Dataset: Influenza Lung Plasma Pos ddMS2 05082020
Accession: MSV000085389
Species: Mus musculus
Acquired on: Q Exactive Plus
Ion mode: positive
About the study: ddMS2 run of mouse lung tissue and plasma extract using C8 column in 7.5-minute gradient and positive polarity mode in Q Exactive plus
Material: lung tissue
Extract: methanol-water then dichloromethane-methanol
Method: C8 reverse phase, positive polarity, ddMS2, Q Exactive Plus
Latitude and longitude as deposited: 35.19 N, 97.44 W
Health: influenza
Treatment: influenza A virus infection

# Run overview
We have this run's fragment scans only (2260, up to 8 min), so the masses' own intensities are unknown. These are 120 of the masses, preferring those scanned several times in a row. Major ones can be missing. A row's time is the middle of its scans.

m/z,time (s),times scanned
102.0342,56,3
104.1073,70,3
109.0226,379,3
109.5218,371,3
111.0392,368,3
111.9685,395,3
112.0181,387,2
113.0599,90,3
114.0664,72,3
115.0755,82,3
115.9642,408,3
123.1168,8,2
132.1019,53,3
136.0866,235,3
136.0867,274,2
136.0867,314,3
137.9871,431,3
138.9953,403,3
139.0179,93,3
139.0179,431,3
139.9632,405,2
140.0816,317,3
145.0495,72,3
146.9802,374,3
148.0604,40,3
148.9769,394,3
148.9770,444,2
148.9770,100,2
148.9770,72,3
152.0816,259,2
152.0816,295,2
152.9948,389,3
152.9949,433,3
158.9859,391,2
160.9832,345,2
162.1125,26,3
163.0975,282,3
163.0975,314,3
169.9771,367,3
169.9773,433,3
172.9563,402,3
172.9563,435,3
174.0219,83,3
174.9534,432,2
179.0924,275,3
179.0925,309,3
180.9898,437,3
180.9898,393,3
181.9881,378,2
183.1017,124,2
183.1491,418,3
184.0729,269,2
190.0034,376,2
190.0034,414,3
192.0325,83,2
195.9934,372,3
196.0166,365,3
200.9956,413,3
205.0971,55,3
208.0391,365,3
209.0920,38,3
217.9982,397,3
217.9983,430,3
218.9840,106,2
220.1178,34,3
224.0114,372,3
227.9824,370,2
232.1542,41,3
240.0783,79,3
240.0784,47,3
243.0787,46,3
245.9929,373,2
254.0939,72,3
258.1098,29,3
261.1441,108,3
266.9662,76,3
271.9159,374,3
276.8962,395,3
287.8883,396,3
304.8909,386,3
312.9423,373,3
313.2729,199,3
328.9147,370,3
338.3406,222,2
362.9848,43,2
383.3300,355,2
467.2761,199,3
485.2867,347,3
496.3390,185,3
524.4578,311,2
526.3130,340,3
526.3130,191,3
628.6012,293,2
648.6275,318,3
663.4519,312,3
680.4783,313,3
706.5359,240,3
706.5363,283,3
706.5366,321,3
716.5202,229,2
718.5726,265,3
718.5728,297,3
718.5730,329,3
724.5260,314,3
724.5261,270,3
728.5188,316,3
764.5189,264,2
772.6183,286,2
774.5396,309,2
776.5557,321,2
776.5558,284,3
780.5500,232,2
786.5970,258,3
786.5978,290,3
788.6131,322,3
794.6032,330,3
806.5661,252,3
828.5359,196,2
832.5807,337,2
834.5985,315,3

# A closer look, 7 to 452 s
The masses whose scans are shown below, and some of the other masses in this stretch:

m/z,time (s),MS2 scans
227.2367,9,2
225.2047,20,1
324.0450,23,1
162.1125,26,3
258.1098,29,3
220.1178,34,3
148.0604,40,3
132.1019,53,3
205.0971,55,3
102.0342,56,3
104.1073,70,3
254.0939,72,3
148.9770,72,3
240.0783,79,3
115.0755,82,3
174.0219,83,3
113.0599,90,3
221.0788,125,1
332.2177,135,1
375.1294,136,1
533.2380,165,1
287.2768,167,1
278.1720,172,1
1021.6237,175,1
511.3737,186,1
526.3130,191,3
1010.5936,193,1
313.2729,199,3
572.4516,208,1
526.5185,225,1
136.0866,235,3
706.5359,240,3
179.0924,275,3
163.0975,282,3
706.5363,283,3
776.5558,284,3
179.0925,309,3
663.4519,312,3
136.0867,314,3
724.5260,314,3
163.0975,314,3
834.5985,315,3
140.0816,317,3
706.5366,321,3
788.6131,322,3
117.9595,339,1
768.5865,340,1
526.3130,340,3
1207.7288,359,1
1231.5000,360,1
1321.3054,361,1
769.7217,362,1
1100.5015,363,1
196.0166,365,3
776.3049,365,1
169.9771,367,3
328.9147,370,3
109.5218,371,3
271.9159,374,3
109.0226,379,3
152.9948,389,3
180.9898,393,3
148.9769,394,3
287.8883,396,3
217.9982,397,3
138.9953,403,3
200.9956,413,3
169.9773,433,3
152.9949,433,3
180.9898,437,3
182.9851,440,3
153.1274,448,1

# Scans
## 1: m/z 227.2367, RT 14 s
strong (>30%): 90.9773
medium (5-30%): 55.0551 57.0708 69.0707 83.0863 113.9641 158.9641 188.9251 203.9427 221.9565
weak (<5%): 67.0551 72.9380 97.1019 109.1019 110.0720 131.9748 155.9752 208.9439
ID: Ion formula C15H31O+; adduct and structure open. This scan alone may not settle the call. Some main peaks are unassigned, so the spectrum may be mixed.

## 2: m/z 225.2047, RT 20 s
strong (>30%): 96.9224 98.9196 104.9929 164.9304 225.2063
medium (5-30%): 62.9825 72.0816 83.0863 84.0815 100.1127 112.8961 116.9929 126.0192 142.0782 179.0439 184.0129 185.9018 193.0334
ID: Ion formula C10H26N4Na+; adduct and structure open. Another ion of the same compound would help confirm this. Some main peaks are unassigned, so the spectrum may be mixed.

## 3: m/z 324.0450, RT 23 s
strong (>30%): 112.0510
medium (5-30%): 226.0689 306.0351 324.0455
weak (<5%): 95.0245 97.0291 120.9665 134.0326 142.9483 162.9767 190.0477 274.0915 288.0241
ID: Ion formula probably C8H16NNaO9P+.

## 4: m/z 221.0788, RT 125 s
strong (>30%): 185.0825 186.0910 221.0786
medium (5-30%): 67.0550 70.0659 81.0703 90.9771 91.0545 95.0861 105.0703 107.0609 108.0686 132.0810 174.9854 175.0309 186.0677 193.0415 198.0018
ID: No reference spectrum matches. Formula: undetermined. Low-mass fragments fit 105.0703 C8H9+, 95.0861 C7H11+, 91.0545 C7H7+, 81.0703 C6H9+, 70.0659 C4H8N+, 67.0550 C5H7+. Often a marker: 91.0545 (benzyl or tropylium), 70.0659 (proline immonium); isomers are possible.

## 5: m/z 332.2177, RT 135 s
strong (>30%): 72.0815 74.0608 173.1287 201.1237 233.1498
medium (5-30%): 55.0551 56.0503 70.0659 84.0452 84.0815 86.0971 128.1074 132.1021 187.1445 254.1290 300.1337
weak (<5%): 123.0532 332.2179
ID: C15H30N3O5+; most likely C15H29N3O5 as [M+H]+. No structure assigned. Confidence 0.96.
Peak assignments: 332.2179 precursor; 233.1498 C10H21N2O4+; 201.1237 C9H17N2O3+; 187.1445 C9H19N2O2+; 173.1287 C8H17N2O2+; 132.1021 C6H14NO2+; 128.1074 C7H14NO+; 86.0971 C5H12N+; 84.0815 C5H10N+; 84.0452 C4H6NO+; 74.0608 C3H8NO+; 72.0815 C4H10N+; 70.0659 C4H8N+; 56.0503 C3H6N+; 55.0551 C4H7+
Candidates for C15H29N3O5 [M+H]+, with the chance of each: 0.07 Leu-Thr-Val, CC(C)CC(N)C(=O)NC(C(=O)NC(C(=O)O)C(C)C)C(C)O; 0.07 Val-Thr-Leu, CC(C)CC(NC(=O)C(NC(=O)C(N)C(C)C)C(C)O)C(=O)O; 0.86 something else

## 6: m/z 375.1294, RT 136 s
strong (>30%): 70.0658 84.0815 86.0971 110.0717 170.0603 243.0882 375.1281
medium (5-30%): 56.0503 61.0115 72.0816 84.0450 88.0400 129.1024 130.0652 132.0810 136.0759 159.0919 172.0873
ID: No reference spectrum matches. Candidate ion formulas, none certain: C17H19N4O6+, score 0.70. The first would be C17H18N4O6 as [M+H]+. Under C17H19N4O6+: peaks explained: 172.0873 C10H10N3+, 170.0603 C11H8NO+, 159.0919 C10H11N2+, 136.0759 C8H10NO+, 132.0810 C9H10N+, 130.0652 C9H8N+, 129.1024 C6H13N2O+, 110.0717 C5H8N3+, 88.0400 C3H6NO2+, 86.0971 C5H12N+, 84.0815 C5H10N+, 84.0450 C4H6NO+, 72.0816 C4H10N+, 70.0658 C4H8N+, 56.0503 C3H6N+. Neutral losses: C5H8O4 to 243.0882.

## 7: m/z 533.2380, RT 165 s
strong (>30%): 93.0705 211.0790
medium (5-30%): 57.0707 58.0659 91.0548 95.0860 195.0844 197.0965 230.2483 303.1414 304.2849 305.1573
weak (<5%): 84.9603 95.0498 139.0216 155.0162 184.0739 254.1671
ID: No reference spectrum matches. Formula: undetermined. Low-mass fragments fit 95.0860 C7H11+, 93.0705 C7H9+, 91.0548 C7H7+, 58.0659 C3H8N+, 57.0707 C4H9+.

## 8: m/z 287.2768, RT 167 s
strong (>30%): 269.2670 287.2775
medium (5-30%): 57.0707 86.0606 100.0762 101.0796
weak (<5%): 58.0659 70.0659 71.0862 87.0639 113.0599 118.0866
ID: Ion formula probably C17H36NO2+. What was isolated is the M+1 isotope of that ion.

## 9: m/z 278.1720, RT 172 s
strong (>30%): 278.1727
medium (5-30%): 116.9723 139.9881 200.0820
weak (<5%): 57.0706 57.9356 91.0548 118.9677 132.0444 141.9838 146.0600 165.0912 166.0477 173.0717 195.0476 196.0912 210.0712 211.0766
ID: Ion formula C14H25NNaO3+; adduct and structure open. Another ion of the same compound would help confirm this.

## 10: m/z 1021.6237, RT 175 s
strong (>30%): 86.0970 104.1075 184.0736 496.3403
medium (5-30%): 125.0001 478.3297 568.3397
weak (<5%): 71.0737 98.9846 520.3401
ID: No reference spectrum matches. Formula: undetermined. Low-mass fragments fit 104.1075 C5H14NO+, 86.0970 C5H12N+. Often a marker: 104.1075 (choline); isomers are possible.

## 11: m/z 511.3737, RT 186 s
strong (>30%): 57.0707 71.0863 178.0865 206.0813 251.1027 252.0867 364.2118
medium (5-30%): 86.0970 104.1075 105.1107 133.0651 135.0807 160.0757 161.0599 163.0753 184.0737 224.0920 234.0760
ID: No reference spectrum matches. Formula: undetermined. Low-mass fragments fit 104.1075 C5H14NO+, 86.0970 C5H12N+, 71.0863 C5H11+, 57.0707 C4H9+. Often a marker: 104.1075 (choline); isomers are possible.

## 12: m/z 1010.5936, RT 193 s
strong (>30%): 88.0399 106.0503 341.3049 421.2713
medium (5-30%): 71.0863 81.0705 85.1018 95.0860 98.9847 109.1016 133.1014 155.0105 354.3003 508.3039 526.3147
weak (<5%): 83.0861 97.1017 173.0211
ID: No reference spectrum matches. Formula: undetermined. Low-mass fragments fit 133.1014 C10H13+, 109.1016 C8H13+, 106.0503 C3H8NO3+, 95.0860 C7H11+, 88.0399 C3H6NO2+, 85.1018 C6H13+, 81.0705 C6H9+, 71.0863 C5H11+.

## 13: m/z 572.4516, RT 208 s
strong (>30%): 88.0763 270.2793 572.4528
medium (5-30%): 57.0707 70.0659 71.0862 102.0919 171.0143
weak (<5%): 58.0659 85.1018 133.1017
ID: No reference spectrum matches. Candidate ion formulas, none certain: C32H62NO7+, score 0.88. Under C32H62NO7+: fragment formulas: 270.2793 C17H36NO+, 102.0919 C5H12NO+, 88.0763 C4H10NO+, 71.0862 C5H11+, 70.0659 C4H8N+, 57.0707 C4H9+.

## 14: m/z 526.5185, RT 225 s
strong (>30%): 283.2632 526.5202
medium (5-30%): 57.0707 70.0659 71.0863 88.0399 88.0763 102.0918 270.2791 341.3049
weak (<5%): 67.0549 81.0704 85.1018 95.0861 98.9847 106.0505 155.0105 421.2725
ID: Ion formula C33H68NO3+; adduct and structure open. This scan alone may not settle the call. Confidence 0.92.
Peak assignments: 526.5202 precursor; 341.3049 C21H41O3+; 283.2632 C18H35O2+; 270.2791 C17H36NO+; 95.0861 C7H11+; 85.1018 C6H13+; 81.0704 C6H9+; 71.0863 C5H11+; 67.0549 C5H7+; 57.0707 C4H9+

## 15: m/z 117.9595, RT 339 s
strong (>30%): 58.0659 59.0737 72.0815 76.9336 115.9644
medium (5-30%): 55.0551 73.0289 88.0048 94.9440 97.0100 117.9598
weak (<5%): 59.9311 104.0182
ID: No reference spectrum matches. Formula: undetermined.

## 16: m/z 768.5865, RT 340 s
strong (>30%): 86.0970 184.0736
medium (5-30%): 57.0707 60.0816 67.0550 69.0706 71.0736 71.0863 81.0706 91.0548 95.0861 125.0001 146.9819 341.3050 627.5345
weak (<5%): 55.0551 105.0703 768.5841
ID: Ion formula probably C44H83NO7P+. Confidence 0.85. Class: Glycerophospholipids.
Peak assignments: 627.5345 C41H71O4+; 341.3050 C21H41O3+; 184.0736 C5H15NO4P+; 125.0001 C2H6O4P+; 95.0861 C7H11+; 91.0548 C7H7+; 86.0970 C5H12N+; 81.0706 C6H9+; 71.0863 C5H11+; 69.0706 C5H9+; 67.0550 C5H7+; 60.0816 C3H10N+; 57.0707 C4H9+; 55.0551 C4H7+

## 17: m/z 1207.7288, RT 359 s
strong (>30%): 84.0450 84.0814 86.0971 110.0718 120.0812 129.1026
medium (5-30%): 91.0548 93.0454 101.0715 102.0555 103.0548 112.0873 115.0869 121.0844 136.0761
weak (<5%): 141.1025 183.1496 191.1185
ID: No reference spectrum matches. Formula: undetermined. Low-mass fragments fit 120.0812 C8H10N+, 115.0869 C5H11N2O+, 112.0873 C5H10N3+, 110.0718 C5H8N3+, 103.0548 C8H7+, 102.0555 C4H8NO2+, 101.0715 C4H9N2O+, 93.0454 C5H5N2+, 91.0548 C7H7+, 86.0971 C5H12N+, 84.0814 C5H10N+, 84.0450 C4H6NO+. Often a marker: 120.0812 (phenylalanine immonium), 110.0718 (histidine immonium), 91.0548 (benzyl or tropylium); isomers are possible.

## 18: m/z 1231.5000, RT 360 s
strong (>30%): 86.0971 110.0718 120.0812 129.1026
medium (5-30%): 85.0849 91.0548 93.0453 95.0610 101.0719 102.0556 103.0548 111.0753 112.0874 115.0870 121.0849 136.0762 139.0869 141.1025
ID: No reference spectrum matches. Formula: undetermined. Low-mass fragments fit 120.0812 C8H10N+, 115.0870 C5H11N2O+, 112.0874 C5H10N3+, 110.0718 C5H8N3+, 103.0548 C8H7+, 102.0556 C4H8NO2+, 101.0719 C4H9N2O+, 95.0610 C5H7N2+, 93.0453 C5H5N2+, 91.0548 C7H7+, 86.0971 C5H12N+. Often a marker: 120.0812 (phenylalanine immonium), 110.0718 (histidine immonium), 91.0548 (benzyl or tropylium); isomers are possible.

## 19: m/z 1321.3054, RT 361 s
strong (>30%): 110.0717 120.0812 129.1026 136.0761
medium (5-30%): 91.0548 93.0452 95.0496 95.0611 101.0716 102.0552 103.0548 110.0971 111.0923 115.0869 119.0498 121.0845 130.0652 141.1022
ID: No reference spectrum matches. Formula: undetermined. Low-mass fragments fit 130.0652 C9H8N+, 120.0812 C8H10N+, 115.0869 C5H11N2O+, 111.0923 C6H11N2+, 110.0971 C7H12N+, 110.0717 C5H8N3+, 103.0548 C8H7+, 102.0552 C4H8NO2+, 101.0716 C4H9N2O+, 95.0611 C5H7N2+, 95.0496 C6H7O+, 93.0452 C5H5N2+, 91.0548 C7H7+. Often a marker: 120.0812 (phenylalanine immonium), 110.0717 (histidine immonium), 91.0548 (benzyl or tropylium); isomers are possible.

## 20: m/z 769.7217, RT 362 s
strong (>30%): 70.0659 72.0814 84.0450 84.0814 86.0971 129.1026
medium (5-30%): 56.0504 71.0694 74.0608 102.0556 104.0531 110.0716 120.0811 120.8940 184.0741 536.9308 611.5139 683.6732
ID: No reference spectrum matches. Formula: undetermined. Low-mass fragments fit 120.0811 C8H10N+, 110.0716 C5H8N3+, 102.0556 C4H8NO2+, 86.0971 C5H12N+, 84.0814 C5H10N+, 84.0450 C4H6NO+, 74.0608 C3H8NO+, 72.0814 C4H10N+, 70.0659 C4H8N+, 56.0504 C3H6N+. Often a marker: 110.0716 (histidine immonium), 84.0814 (lysine or pipecolate immonium), 84.0450 (glutamate or glutamine fragment); isomers are possible.

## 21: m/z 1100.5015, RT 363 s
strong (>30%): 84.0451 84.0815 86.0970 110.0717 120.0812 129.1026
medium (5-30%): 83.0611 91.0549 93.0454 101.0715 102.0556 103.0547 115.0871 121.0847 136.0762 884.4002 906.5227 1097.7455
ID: Ion formula probably C53H70N11O15+. Confidence 0.54.
Peak assignments: 136.0762 C8H10NO+; 129.1026 C6H13N2O+; 120.0812 C8H10N+; 115.0871 C5H11N2O+; 110.0717 C5H8N3+; 103.0547 C8H7+; 102.0556 C4H8NO2+; 101.0715 C4H9N2O+; 93.0454 C5H5N2+; 91.0549 C7H7+; 86.0970 C5H12N+; 84.0815 C5H10N+; 84.0451 C4H6NO+; 83.0611 C4H7N2+

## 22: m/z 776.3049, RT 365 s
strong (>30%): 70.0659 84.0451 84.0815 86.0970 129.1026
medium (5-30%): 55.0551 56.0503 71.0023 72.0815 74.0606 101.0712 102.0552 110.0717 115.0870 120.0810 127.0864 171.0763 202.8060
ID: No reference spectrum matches. Formula: undetermined. Low-mass fragments fit 171.0763 C7H11N2O3+, 120.0810 C8H10N+, 115.0870 C5H11N2O+, 110.0717 C5H8N3+, 102.0552 C4H8NO2+, 101.0712 C4H9N2O+, 86.0970 C5H12N+, 84.0815 C5H10N+, 84.0451 C4H6NO+, 74.0606 C3H8NO+, 72.0815 C4H10N+, 70.0659 C4H8N+, 56.0503 C3H6N+, 55.0551 C4H7+. Often a marker: 120.0810 (phenylalanine immonium), 86.0970 (leucine or isoleucine immonium), 84.0815 (lysine or pipecolate immonium); isomers are possible.

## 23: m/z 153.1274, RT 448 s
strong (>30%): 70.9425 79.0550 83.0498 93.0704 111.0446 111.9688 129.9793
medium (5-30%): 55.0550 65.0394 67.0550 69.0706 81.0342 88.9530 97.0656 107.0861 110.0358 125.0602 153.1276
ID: C10H17O+; most likely C10H16O as [M+H]+. No structure assigned.

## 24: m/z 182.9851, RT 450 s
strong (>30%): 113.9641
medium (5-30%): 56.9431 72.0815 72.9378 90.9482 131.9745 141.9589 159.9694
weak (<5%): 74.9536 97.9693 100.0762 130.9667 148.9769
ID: Likely inorganic or metal-containing ion. Confidence 0.80.

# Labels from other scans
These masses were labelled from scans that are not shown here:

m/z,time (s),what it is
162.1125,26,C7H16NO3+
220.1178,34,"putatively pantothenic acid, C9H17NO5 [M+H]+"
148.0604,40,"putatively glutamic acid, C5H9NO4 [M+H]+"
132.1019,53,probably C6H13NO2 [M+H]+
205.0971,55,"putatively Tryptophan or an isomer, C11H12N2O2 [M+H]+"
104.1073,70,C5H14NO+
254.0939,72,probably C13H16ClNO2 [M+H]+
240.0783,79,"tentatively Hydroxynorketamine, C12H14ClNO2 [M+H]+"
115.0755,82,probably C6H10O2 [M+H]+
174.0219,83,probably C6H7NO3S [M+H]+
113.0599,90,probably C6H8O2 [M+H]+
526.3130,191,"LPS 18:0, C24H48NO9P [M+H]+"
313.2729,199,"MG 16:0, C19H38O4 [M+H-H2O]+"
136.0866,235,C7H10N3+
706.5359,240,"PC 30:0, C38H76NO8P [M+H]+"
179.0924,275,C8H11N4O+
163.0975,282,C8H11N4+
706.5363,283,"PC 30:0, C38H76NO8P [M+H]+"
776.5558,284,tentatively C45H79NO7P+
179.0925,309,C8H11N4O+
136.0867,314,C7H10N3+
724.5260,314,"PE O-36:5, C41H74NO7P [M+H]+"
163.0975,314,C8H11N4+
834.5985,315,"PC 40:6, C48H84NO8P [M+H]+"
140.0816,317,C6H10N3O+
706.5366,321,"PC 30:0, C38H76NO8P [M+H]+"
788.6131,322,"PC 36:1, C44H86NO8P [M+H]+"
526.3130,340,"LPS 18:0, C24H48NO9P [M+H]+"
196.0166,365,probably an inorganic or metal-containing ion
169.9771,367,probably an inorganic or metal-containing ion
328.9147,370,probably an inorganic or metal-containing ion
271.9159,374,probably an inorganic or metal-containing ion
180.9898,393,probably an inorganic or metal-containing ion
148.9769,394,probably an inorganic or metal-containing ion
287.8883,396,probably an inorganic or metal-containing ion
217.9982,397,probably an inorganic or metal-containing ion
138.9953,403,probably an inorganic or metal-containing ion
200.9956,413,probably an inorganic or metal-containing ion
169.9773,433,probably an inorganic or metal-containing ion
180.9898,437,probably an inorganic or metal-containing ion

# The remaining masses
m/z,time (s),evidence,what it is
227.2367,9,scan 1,probably C15H31O+ (the spectrum may be mixed)
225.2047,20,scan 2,probably C10H26N4Na+ (the spectrum may be mixed)
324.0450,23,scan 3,tentatively C8H16NNaO9P+
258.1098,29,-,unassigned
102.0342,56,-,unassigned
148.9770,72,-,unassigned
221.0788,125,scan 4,unassigned
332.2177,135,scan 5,probably C15H29N3O5 [M+H]+
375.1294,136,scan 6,unassigned
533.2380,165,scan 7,unassigned
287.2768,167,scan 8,perhaps an isotope peak of C17H36NO2+
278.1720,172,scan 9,probably C14H25NNaO3+
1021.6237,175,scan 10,unassigned
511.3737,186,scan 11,unassigned
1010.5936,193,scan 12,unassigned
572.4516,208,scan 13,unassigned
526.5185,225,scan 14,probably C33H68NO3+
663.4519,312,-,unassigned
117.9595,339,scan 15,unassigned
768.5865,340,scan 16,tentatively C44H83NO7P+
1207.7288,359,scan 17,unassigned
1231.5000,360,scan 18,unassigned
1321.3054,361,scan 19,unassigned
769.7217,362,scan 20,unassigned
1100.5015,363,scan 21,tentatively C53H70N11O15+
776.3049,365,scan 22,unassigned
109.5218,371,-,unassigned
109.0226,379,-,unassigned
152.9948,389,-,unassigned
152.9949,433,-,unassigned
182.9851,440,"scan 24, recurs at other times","probably an inorganic or metal-containing ion (perhaps background, or a peak's tail)"
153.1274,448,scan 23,probably C10H16O [M+H]+